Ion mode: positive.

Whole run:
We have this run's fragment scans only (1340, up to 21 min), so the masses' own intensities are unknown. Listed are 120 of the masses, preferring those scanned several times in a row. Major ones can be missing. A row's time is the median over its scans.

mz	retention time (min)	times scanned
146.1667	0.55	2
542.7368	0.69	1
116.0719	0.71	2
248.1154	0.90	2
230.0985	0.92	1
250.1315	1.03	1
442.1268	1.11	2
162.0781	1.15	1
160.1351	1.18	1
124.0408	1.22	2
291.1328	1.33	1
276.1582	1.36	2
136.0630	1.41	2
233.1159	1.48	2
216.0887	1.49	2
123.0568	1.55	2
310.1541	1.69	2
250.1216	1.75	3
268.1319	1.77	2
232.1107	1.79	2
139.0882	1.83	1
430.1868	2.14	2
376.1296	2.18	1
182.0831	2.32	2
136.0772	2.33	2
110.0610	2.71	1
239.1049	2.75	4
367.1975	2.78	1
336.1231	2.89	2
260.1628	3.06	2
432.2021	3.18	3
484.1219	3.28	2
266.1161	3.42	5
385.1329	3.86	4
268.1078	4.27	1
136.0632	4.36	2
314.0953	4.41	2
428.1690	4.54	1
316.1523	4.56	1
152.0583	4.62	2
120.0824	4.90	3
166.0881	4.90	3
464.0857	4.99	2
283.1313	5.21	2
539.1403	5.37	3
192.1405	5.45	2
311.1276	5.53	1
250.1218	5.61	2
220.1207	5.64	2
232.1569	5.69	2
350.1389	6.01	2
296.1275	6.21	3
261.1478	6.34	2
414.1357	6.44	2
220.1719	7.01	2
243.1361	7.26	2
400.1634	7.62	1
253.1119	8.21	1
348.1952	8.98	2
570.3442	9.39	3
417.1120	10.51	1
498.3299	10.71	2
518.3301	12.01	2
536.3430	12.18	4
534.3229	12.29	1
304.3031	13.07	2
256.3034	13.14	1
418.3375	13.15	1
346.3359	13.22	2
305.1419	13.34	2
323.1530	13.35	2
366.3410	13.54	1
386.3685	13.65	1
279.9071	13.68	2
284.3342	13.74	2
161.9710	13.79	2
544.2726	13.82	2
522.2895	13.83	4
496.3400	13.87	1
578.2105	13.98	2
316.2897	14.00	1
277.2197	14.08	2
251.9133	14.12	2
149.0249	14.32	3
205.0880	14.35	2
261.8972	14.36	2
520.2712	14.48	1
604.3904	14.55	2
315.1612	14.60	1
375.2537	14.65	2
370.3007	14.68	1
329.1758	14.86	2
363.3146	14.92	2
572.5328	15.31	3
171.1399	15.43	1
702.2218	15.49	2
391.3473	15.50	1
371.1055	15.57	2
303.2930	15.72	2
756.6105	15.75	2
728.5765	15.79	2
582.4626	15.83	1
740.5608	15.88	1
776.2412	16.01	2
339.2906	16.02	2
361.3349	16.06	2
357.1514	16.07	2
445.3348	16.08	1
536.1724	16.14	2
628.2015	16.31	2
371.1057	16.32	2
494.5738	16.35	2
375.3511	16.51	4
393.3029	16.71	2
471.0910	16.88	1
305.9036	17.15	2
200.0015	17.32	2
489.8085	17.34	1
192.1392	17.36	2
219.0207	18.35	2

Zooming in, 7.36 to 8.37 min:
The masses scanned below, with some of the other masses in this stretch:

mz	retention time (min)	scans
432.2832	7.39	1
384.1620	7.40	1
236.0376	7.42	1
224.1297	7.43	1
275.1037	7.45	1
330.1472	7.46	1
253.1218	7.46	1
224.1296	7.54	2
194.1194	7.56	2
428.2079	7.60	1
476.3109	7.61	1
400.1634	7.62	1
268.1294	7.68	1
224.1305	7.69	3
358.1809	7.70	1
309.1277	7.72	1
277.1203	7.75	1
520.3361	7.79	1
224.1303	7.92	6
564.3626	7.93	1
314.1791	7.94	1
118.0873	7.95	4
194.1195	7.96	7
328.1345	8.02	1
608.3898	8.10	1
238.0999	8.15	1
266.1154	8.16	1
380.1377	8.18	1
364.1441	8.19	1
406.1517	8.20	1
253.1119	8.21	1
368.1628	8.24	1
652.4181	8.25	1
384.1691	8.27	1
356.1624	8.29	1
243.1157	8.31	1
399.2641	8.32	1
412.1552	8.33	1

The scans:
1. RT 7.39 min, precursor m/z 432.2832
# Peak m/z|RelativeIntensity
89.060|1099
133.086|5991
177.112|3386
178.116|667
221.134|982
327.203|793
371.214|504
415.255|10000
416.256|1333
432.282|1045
[M+NH4]+ of C18H38O10, probably Nonaethylene glycol, OCCOCCOCCOCCOCCOCCOCCOCCOCCO. Estimated probability 0.82. Likely class: Organooxygen compounds.
Possible structures for C18H38O10 [M+NH4]+ (probability): Nonaethylene glycol, OCCOCCOCCOCCOCCOCCOCCOCCOCCO 82%; not listed 18%
Peak assignments: 432.282 precursor; 415.255 C18H39O10+ loss of NH3; 327.203 C14H31O8+ (piece *OCCOCCOCCOCCOCCOCCOCCO); 221.134 C17H17+; 177.112 C8H17O4+ (piece *CCOCCOCCOCCO); 133.086 C6H13O3+ (piece *CCOCCOCCO); 89.060 C4H9O2+ (piece *CCOCCO)

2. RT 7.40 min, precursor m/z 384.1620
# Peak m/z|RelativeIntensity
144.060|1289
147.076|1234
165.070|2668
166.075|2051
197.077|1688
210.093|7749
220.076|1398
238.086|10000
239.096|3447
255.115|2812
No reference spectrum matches. Ranked ion formulas (unconfirmed): C17H26N3O5S+, score 0.15. Mass differences fit C5H7NO3 to 255.115.

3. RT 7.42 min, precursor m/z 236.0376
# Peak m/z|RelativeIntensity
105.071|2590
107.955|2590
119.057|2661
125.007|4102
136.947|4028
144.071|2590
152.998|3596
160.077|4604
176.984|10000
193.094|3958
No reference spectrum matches. Formula: undetermined.

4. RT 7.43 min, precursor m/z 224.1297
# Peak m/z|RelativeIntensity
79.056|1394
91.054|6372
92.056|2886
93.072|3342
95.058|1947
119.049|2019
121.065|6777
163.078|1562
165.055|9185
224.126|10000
The ion is C12H18NO3+. Estimated probability 0.92.
Peak assignments: 224.126 precursor; 165.055 C9H9O3+ loss of C3H9N; 121.065 C8H9O+ loss of C4H9NO2; 119.049 C8H7O+ loss of C4H11NO2; 93.072 C7H9+ loss of C5H9NO3; 91.054 C7H7+ loss of C5H11NO3; 79.056 C6H7+ loss of C6H11NO3

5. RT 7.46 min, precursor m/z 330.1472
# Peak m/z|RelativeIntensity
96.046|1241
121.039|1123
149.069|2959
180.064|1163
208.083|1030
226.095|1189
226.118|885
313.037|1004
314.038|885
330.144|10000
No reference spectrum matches. Formula: undetermined. Low-mass fragments fit 96.046 C5H6NO+.

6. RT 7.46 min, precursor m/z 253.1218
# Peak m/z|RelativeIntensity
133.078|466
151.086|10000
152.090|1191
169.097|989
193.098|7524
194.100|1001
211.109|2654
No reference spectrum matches. Ranked ion formulas (unconfirmed): C12H17N2O4+, score 0.25. Mass differences fit C2H2O to 211.109, C2H4O2 to 193.098.

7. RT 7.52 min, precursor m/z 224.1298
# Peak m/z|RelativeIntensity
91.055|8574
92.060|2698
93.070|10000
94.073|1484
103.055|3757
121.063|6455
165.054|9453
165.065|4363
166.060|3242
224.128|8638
The ion is C12H18NO3+. Estimated probability 0.92.
Peak assignments: 224.128 precursor; 165.054 C9H9O3+ loss of C3H9N; 121.063 C8H9O+ loss of C4H9NO2; 103.055 C8H7+ loss of C4H11NO3; 93.070 C7H9+ loss of C5H9NO3; 91.055 C7H7+ loss of C5H11NO3

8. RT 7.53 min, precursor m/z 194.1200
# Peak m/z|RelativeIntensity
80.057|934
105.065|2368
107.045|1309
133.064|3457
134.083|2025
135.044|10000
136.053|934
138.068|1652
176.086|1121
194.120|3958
The ion is C11H16NO2+. Estimated probability 0.99.
Peak assignments: 194.120 precursor; 135.044 C8H7O2+ loss of C3H9N; 133.064 C9H9O+ loss of C2H7NO

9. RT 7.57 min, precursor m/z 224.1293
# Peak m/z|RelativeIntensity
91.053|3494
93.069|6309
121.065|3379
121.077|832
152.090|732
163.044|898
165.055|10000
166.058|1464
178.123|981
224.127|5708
The ion is C12H18NO3+. Estimated probability 0.98.
Peak assignments: 178.123 C11H16NO+ loss of CH2O2; 165.055 C9H9O3+ loss of C3H9N; 121.065 C8H9O+ loss of C4H9NO2; 93.069 C7H9+ loss of C5H9NO3; 91.053 C7H7+ loss of C5H11NO3

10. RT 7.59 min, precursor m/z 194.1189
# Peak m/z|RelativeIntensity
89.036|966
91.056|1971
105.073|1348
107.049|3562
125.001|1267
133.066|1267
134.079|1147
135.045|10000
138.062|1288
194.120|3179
The ion is C11H16NO2+. Estimated probability 0.99.
Peak assignments: 135.045 C8H7O2+ loss of C3H9N; 133.066 C9H9O+ loss of C2H7NO; 107.049 C7H7O+ loss of C4H9NO; 91.056 C7H7+ loss of C4H9NO2

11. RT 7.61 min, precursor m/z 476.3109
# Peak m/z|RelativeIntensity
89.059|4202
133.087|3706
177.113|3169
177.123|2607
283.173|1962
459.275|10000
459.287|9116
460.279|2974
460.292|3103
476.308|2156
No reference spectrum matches. Ranked ion formulas (unconfirmed): C22H48NNaO6P+, score 0.18; C24H43N3NaO5+, score 0.11. Low-mass fragments fit 89.059 C4H9O2+. Possible markers: 89.059 (polyethylene glycol unit).

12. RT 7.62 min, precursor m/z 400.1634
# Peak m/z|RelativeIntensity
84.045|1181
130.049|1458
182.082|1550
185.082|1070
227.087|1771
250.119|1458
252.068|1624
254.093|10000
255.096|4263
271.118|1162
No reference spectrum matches. Formula: undetermined. Mass differences fit C5H7NO3 to 271.118. Low-mass fragments fit 84.045 C4H6NO+.

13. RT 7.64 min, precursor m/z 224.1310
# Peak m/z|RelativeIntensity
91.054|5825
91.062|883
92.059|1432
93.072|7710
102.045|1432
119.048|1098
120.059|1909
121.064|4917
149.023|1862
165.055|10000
The ion is C12H18NO3+. Estimated probability 0.96.
Peak assignments: 165.055 C9H9O3+ loss of C3H9N; 121.064 C8H9O+ loss of C4H9NO2; 119.048 C8H7O+ loss of C4H11NO2; 91.054 C7H7+ loss of C5H11NO3

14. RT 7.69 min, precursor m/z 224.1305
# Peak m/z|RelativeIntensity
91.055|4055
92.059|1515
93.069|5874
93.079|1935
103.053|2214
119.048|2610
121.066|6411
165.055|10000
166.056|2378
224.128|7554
The ion is C12H18NO3+. Estimated probability 1.00.
Peak assignments: 224.128 precursor; 165.055 C9H9O3+ loss of C3H9N; 121.066 C8H9O+ loss of C4H9NO2; 119.048 C8H7O+ loss of C4H11NO2; 103.053 C8H7+ loss of C4H11NO3; 93.069 C7H9+ loss of C5H9NO3; 91.055 C7H7+ loss of C5H11NO3

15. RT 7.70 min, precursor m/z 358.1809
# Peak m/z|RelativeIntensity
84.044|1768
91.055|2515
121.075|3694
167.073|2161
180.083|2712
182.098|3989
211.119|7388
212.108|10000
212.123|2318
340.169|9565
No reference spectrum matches. Ranked ion formulas (unconfirmed): C16H28N3O4S+, score 0.12. Mass differences fit H2O to 340.169.

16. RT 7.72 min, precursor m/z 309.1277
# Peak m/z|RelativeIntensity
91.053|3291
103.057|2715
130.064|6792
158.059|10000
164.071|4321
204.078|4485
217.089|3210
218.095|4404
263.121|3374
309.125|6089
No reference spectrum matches. Formula: undetermined. Mass differences fit CH2O2 to 263.121.

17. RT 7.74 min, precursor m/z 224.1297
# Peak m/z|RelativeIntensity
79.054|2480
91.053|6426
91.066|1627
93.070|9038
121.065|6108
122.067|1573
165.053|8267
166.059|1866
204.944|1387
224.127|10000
The ion is C12H18NO3+. Estimated probability 0.99.
Peak assignments: 224.127 precursor; 165.053 C9H9O3+ loss of C3H9N; 121.065 C8H9O+ loss of C4H9NO2; 93.070 C7H9+ loss of C5H9NO3; 91.053 C7H7+ loss of C5H11NO3; 79.054 C6H7+ loss of C6H11NO3

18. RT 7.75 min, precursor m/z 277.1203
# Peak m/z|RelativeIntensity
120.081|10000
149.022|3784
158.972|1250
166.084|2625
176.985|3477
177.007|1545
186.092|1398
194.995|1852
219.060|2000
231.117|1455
C14H17N2O4+; most likely C14H16N2O4 as [M+H]+. No structure assigned. Estimated probability 0.82. Likely class: Carboxylic acids and derivatives.
Peak assignments: 186.092 C12H12NO+ loss of C2H5NO3; 149.022 C8H5O3+ loss of C6H12N2O; 120.081 C8H10N+ loss of C6H7NO4

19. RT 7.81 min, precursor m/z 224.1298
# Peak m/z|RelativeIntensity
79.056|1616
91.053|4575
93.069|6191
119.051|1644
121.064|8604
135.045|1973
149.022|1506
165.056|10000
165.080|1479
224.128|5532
The ion is C12H18NO3+. Estimated probability 0.95.
Peak assignments: 224.128 precursor; 165.056 C9H9O3+ loss of C3H9N; 135.045 C8H7O2+ loss of C4H11NO; 121.064 C8H9O+ loss of C4H9NO2; 119.051 C8H7O+ loss of C4H11NO2; 93.069 C7H9+ loss of C5H9NO3; 91.053 C7H7+ loss of C5H11NO3; 79.056 C6H7+ loss of C6H11NO3

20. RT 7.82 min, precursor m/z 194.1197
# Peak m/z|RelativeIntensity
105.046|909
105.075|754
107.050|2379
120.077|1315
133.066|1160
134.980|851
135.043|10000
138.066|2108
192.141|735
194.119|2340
The ion is C11H16NO2+. Estimated probability 0.98.
Peak assignments: 194.119 precursor; 135.043 C8H7O2+ loss of C3H9N; 133.066 C9H9O+ loss of C2H7NO; 107.050 C7H7O+ loss of C4H9NO

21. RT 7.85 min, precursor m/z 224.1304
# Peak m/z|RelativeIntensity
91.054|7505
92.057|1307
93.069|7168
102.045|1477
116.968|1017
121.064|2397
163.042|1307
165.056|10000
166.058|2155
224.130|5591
The ion is C12H18NO3+. Estimated probability 1.00.
Peak assignments: 224.130 precursor; 165.056 C9H9O3+ loss of C3H9N; 121.064 C8H9O+ loss of C4H9NO2; 93.069 C7H9+ loss of C5H9NO3; 91.054 C7H7+ loss of C5H11NO3

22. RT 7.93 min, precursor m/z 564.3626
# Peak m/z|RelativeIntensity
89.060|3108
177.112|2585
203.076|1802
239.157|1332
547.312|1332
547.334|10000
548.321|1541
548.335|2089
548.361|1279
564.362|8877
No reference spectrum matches. Ranked ion formulas (unconfirmed): C28H54NO8S+, score 0.16. Mass differences fit NH3 to 547.334. Low-mass fragments fit 89.060 C4H9O2+. Possible markers: 89.060 (polyethylene glycol unit).

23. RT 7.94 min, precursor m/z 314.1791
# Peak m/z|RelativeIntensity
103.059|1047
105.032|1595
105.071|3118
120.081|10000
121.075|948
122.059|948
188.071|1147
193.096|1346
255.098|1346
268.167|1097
The ion is C19H24NO3+. Estimated probability 0.93.
Peak assignments: 268.167 C18H22NO+ loss of CH2O2; 188.071 C11H10NO2+ loss of C8H14O; 122.059 C7H8NO+ loss of C12H16O2; 120.081 C8H10N+ loss of C11H14O3; 105.071 C8H9+; 105.032 C7H5O+

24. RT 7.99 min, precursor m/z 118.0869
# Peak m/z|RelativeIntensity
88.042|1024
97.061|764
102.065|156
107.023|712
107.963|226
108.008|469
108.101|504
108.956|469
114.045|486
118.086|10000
Tentative composition C5H12NO2+.

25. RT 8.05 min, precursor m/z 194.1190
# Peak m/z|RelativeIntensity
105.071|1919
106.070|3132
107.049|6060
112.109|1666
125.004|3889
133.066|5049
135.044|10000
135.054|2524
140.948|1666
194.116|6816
C11H16NO2+; most likely C11H15NO2 as [M+H]+. No structure assigned. Estimated probability 0.81.
Peak assignments: 194.116 precursor; 135.044 C8H7O2+ loss of C3H9N; 133.066 C9H9O+ loss of C2H7NO; 107.049 C7H7O+ loss of C4H9NO; 105.071 C8H9+ loss of C3H7NO2

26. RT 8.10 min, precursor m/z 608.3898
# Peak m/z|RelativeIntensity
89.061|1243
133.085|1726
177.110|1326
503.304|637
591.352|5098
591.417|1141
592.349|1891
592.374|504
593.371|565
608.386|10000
Tentative composition C26H58NO14+. Estimated probability 0.67.
Peak assignments: 608.386 precursor; 592.349 C25H54NO14+ loss of CH4; 503.304 C22H47O12+ loss of C4H11NO2; 177.110 C8H17O4+; 133.085 C6H13O3+; 89.061 C4H9O2+

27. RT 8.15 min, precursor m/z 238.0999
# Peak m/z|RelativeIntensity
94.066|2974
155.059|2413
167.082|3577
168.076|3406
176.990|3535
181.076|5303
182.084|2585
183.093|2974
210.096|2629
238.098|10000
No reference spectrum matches. Formula: undetermined. Low-mass fragments fit 94.066 C6H8N+.

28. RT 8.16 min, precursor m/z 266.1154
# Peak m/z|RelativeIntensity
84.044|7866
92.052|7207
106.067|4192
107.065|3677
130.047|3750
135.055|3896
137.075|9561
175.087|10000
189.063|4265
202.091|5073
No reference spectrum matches. Formula: undetermined.

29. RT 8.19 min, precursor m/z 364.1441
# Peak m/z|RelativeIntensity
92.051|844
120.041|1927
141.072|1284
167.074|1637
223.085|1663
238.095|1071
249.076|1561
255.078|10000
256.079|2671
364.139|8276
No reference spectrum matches. Ranked ion formulas (unconfirmed): C17H23N3O4P+, score 0.15.

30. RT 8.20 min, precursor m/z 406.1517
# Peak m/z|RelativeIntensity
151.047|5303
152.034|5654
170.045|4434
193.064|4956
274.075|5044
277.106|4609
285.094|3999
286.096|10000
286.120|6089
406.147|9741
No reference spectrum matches. Formula: undetermined. Mass differences fit C5H7NO3 to 277.106.

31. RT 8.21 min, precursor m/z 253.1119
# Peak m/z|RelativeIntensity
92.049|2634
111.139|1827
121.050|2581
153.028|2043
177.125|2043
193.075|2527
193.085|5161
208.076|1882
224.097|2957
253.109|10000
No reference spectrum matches. Formula: undetermined.

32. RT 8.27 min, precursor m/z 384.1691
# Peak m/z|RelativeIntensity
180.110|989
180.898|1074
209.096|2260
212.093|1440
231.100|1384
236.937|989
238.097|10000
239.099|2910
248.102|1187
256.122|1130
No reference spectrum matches. Formula: undetermined.

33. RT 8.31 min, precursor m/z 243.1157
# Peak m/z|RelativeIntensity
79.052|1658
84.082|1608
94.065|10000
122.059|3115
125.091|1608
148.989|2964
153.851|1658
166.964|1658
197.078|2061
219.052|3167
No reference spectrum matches. Formula: undetermined. Low-mass fragments fit 84.082 C5H10N+. Possible markers: 84.082 (lysine or pipecolate immonium).

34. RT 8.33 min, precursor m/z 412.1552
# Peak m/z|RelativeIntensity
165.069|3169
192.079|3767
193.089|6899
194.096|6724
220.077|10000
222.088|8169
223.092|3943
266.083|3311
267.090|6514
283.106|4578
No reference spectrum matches. Ranked ion formulas (unconfirmed): C21H22N3O6+, score 0.15. Mass differences fit C5H7NO3 to 283.106.

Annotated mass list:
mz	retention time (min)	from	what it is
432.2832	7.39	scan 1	likely Nonaethylene glycol, C18H38O10 [M+NH4]+, usually a lab contaminant
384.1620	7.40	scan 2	unknown
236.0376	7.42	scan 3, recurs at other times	unknown (perhaps background, or a peak's tail)
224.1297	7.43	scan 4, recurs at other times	C12H18NO3+ (perhaps background, or a peak's tail)
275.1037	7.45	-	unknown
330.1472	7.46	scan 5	unknown
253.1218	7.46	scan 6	unknown
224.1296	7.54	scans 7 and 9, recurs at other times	C12H18NO3+ (perhaps background, or a peak's tail)
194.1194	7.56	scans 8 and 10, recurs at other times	C11H16NO2+ (perhaps background, or a peak's tail)
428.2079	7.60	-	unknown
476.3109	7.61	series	probably a PEG-type polymer or detergent, one of a series 44.026 Da apart in neutral mass
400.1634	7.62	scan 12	unknown
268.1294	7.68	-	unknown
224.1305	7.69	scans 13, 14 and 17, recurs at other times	C12H18NO3+ (perhaps background, or a peak's tail)
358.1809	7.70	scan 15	unknown
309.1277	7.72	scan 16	unknown
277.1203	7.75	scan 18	probably C14H16N2O4 [M+H]+
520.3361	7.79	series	probably a PEG-type polymer or detergent, one of a series 44.026 Da apart in neutral mass
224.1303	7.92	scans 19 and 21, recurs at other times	C12H18NO3+ (perhaps background, or a peak's tail)
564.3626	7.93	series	probably a PEG-type polymer or detergent, one of a series 44.026 Da apart in neutral mass
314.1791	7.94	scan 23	C19H24NO3+
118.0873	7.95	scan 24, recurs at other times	tentatively C5H12NO2+ (perhaps background, or a peak's tail)
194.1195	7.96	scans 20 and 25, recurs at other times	probably C11H15NO2 [M+H]+ (perhaps background, or a peak's tail)
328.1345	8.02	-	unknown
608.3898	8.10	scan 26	tentatively C26H58NO14+, in a PEG-type series, so probably a contaminant
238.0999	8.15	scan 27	unknown
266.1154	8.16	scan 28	unknown
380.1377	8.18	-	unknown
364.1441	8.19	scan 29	unknown
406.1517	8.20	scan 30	unknown
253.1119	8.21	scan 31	unknown
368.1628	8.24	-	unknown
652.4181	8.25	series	probably a PEG-type polymer or detergent, one of a series 44.026 Da apart in neutral mass
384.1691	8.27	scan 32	unknown
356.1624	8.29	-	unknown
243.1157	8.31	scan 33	unknown
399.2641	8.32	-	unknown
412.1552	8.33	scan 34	unknown